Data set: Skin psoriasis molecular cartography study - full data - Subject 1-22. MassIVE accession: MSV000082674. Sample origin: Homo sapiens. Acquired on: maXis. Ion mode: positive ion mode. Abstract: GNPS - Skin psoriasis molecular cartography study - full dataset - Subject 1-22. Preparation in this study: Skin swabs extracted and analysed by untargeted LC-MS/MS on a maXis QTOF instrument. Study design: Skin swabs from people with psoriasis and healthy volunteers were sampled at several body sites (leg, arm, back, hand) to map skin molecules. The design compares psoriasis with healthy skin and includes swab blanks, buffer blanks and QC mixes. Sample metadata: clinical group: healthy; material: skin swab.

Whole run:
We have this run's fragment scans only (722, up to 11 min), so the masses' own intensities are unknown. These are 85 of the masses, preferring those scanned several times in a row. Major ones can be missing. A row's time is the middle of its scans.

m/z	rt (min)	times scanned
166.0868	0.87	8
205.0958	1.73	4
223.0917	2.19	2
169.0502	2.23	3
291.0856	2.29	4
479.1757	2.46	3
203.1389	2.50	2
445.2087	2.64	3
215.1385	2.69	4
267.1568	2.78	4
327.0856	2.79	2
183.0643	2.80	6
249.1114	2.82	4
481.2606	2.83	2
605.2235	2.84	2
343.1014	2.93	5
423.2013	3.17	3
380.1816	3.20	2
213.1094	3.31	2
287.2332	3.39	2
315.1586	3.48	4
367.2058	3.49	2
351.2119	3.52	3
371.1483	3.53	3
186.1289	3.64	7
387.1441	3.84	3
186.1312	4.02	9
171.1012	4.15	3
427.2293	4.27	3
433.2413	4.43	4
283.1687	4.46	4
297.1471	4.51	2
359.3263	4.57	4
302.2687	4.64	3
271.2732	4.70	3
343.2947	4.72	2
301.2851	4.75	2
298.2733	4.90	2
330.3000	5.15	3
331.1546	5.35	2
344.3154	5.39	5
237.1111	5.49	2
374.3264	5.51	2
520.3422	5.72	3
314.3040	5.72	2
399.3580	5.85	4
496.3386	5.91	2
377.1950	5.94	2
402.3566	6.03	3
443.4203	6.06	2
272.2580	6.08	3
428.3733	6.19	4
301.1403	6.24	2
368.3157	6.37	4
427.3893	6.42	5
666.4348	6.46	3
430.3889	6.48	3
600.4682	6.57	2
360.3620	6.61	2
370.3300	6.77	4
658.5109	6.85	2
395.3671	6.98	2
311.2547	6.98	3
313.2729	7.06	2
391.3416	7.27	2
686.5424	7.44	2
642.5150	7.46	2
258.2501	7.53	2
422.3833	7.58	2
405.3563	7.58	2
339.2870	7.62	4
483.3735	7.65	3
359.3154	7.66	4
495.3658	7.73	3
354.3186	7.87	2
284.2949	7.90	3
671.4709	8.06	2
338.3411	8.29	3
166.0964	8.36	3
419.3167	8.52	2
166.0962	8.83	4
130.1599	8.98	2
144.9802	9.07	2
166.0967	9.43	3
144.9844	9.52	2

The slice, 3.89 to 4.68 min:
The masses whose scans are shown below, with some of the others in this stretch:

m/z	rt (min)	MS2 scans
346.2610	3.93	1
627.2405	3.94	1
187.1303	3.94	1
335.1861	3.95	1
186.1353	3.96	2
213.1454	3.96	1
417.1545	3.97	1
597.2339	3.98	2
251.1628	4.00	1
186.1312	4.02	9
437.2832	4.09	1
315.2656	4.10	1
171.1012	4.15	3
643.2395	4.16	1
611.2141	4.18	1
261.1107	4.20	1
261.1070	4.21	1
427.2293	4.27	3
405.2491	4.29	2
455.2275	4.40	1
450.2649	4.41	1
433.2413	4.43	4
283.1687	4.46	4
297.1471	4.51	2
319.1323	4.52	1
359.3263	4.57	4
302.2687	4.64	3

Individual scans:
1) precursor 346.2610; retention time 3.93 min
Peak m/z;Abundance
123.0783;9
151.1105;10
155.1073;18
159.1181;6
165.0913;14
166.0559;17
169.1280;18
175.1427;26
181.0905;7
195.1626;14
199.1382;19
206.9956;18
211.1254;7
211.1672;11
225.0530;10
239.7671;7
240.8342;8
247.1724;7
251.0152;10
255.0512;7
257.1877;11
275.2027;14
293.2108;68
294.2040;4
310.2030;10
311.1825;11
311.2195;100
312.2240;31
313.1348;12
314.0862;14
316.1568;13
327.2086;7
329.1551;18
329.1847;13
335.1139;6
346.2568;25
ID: Ion formula probably C18H36NO5+. A better scan would help confirm this.

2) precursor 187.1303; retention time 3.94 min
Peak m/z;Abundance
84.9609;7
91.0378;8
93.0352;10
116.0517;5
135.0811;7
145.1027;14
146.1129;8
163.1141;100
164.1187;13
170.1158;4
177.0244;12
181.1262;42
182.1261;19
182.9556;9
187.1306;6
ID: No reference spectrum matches. Formula: undetermined. Small ions: 91.0378 C3H7O3+.

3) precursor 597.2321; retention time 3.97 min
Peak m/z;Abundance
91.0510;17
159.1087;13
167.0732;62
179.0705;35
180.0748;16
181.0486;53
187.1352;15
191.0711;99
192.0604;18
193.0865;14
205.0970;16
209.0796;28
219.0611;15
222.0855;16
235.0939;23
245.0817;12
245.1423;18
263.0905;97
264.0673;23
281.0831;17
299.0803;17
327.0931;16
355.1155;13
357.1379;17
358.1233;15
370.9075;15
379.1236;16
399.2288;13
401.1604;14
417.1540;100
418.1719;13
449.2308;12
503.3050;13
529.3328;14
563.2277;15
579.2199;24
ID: The ion is C32H37O11+. A better scan would help confirm this.
Assigned peaks:
579.2199 C32H35O10+
449.2308 C28H33O5+
417.1540 C22H25O8+
401.1604 C22H25O7+
399.2288 C28H31O2+
379.1236 C15H23O11+
358.1233 C16H22O9+•
357.1379 C13H25O11+
355.1155 C20H19O6+
327.0931 C11H19O11+
263.0905 C14H15O5+
245.0817 C14H13O4+
209.0796 C11H13O4+
193.0865 C11H13O3+
191.0711 C11H11O3+
181.0486 C9H9O4+
179.0705 C10H11O3+

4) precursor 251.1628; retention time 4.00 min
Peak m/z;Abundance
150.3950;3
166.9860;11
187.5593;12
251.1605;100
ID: Ion formula probably C13H24NaO3+. A better scan would help confirm this.

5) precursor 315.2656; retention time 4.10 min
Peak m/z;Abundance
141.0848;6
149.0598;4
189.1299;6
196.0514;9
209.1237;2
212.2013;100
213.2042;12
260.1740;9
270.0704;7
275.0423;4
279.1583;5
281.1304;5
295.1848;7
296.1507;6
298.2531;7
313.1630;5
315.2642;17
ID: Ion formula probably C17H35N2O3+. A better scan would help confirm this.
Assigned peaks:
315.2642 C17H35N2O3+ precursor
212.2013 C13H26NO+
149.0598 C9H9O2+

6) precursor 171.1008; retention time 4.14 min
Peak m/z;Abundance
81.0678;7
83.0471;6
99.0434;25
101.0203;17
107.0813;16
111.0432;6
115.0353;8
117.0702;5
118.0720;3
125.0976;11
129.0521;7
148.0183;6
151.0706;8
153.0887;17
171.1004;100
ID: Ion C9H15O3+, likely [M+H]+ of C9H14O3; structure open.

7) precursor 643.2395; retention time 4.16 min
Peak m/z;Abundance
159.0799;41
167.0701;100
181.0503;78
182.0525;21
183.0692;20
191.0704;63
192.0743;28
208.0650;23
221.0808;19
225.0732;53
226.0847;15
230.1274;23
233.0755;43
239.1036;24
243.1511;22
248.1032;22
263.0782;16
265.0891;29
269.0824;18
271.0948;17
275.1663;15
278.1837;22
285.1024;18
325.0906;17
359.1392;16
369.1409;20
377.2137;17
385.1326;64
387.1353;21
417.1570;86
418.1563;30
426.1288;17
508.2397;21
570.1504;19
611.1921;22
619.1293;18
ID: Ion C33H39O13+, likely [M+H]+ of C33H38O13; structure open. A better scan would help confirm this.
Assigned peaks:
426.1288 C23H22O8+•
385.1326 C14H25O12+
369.1409 C14H25O11+
325.0906 C15H17O8+
271.0948 C16H15O4+
269.0824 C16H13O4+
248.1032 C14H16O4+•
226.0847 C11H14O5+•
221.0808 C12H13O4+
191.0704 C11H11O3+
181.0503 C9H9O4+
167.0701 C9H11O3+
159.0799 C11H11O+

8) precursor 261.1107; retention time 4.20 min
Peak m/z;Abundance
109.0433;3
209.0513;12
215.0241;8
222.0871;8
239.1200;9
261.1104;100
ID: Ion formula probably C15H17O4+. A better scan would help confirm this.

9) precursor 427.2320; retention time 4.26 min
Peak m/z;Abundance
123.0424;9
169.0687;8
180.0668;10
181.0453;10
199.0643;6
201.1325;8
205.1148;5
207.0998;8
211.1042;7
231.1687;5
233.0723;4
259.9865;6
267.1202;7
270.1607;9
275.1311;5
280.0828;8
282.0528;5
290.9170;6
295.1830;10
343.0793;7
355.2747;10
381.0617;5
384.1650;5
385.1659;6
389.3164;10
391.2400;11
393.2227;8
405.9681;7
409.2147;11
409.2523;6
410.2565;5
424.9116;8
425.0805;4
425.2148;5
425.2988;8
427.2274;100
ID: Ion formula probably C20H36NaO8+. This ion alone may not settle the call.

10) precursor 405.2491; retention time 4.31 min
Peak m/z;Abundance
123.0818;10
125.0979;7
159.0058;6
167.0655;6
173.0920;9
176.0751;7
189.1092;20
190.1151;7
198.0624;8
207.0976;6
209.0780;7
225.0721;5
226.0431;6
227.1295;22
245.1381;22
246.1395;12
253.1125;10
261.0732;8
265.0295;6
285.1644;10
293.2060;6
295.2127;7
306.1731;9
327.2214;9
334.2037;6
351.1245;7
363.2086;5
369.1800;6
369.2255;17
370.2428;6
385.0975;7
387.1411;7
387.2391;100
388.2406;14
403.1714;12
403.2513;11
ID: Ion formula probably C20H37O8+.
Assigned peaks:
387.2391 C20H35O7+
369.2255 C20H33O6+
295.2127 C14H31O6+
245.1381 C12H21O5+

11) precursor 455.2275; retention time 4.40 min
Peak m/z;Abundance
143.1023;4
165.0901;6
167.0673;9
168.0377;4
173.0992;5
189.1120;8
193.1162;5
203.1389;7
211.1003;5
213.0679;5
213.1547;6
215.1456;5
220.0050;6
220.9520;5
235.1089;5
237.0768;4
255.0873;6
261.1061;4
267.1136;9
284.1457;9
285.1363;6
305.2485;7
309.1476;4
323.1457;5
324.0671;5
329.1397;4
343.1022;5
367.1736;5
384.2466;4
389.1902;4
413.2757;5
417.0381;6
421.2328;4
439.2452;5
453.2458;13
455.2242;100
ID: Ion formula probably C21H36NaO9+. This ion alone may not settle the call.

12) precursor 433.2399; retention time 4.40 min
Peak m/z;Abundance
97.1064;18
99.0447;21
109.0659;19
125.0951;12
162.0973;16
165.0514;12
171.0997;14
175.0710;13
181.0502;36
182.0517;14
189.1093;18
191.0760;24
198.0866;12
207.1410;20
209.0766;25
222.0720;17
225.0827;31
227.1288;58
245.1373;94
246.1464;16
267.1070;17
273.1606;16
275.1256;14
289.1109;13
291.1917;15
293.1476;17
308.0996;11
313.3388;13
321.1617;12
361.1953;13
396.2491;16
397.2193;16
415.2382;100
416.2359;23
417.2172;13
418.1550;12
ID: Ion formula probably C21H37O9+. A better scan would help confirm this. Much of the strong signal is not assigned to this ion.

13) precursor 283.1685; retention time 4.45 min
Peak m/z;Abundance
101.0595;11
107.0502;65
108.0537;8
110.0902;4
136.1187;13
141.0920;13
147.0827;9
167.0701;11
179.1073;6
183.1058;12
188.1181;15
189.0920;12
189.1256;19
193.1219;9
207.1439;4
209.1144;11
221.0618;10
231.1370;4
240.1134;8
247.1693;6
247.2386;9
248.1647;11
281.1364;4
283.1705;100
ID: Ion formula probably C19H23O2+.
Assigned peaks:
283.1705 C19H23O2+ precursor
240.1134 C16H16O2+•
231.1370 C15H19O2+
193.1219 C12H17O2+
189.0920 C12H13O2+
188.1181 C13H16O+•
179.1073 C11H15O2+
141.0920 C8H13O2+
107.0502 C7H7O+
101.0595 C5H9O2+

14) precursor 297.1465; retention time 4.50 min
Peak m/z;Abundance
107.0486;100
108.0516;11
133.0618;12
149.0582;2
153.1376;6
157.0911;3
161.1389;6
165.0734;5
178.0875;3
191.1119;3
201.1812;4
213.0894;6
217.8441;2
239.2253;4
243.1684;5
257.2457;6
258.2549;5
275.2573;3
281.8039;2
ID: Ion C19H21O3+, likely [M+H]+ of C19H20O3; structure open. A better scan would help confirm this.
Chance of each structure for C19H20O3 [M+H]+:
Platyphyllenone, O=C(C=CCCc1ccc(O)cc1)CCc1ccc(O)cc1: 0.11
not listed: 0.89
Assigned peaks:
213.0894 C14H13O2+
107.0486 C7H7O+

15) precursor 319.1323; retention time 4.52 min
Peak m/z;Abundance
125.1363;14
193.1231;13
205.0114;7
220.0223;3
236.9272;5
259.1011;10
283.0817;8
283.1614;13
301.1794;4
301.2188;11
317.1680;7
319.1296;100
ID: Ion formula probably C19H20NaO3+. This ion alone may not settle the call.

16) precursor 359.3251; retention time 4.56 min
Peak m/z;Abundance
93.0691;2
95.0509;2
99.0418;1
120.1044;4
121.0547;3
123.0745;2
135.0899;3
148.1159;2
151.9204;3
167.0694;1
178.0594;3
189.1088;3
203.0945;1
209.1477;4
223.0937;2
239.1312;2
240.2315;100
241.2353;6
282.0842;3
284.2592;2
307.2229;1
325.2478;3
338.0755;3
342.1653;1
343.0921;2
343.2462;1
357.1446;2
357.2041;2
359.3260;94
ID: [M]+ of C20H43N2O3; a weak lead is CCCCCCCCCCCC(=O)NCCC[N+](C)(C)CC(O)CO or something close to it. A better scan would help confirm this.
Assigned peaks:
359.3260 C20H43N2O3+ precursor
240.2315 C15H30NO+

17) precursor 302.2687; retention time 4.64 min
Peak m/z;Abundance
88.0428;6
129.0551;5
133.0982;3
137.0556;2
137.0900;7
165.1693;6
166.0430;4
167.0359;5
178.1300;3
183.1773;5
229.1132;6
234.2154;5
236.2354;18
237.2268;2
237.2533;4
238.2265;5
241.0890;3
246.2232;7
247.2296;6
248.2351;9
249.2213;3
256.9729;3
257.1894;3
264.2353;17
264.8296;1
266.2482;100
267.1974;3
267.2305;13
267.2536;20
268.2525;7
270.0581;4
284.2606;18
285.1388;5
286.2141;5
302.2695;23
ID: Tentatively the lipid SPB 17:1;O3 (C17H35NO3, [M+H]+).
Assigned peaks:
302.2695 C17H36NO3+ precursor
267.2305 C17H31O2+
266.2482 C17H32NO+
248.2351 C17H30N+
236.2354 C16H30N+
129.0551 C6H9O3+

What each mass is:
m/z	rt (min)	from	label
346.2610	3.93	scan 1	tentatively C18H36NO5+
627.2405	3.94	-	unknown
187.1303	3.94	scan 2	unknown
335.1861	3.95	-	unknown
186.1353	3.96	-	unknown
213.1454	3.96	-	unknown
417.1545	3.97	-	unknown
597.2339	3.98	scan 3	probably C32H37O11+
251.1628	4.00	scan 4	tentatively C13H24NaO3+
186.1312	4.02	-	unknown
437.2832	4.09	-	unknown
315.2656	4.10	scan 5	tentatively C17H35N2O3+
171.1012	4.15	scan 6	probably C9H14O3 [M+H]+
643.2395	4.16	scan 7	probably C33H38O13 [M+H]+
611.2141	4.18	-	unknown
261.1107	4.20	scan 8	tentatively C15H17O4+
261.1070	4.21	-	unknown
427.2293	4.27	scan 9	tentatively C20H36NaO8+
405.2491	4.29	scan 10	tentatively C20H37O8+
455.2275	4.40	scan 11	tentatively C21H36NaO9+
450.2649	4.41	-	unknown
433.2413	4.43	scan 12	tentatively C21H37O9+ (the spectrum may be mixed)
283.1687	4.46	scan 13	tentatively C19H23O2+
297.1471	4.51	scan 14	probably C19H20O3 [M+H]+
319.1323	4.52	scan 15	tentatively C19H20NaO3+
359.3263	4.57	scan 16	tentatively CCCCCCCCCCCC(=O)NCCC[N+](C)(C)CC(O)CO or an isomer, C20H43N2O3 [M]+, usually a lab contaminant
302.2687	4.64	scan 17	tentatively SPB 17:1;O3, C17H35NO3 [M+H]+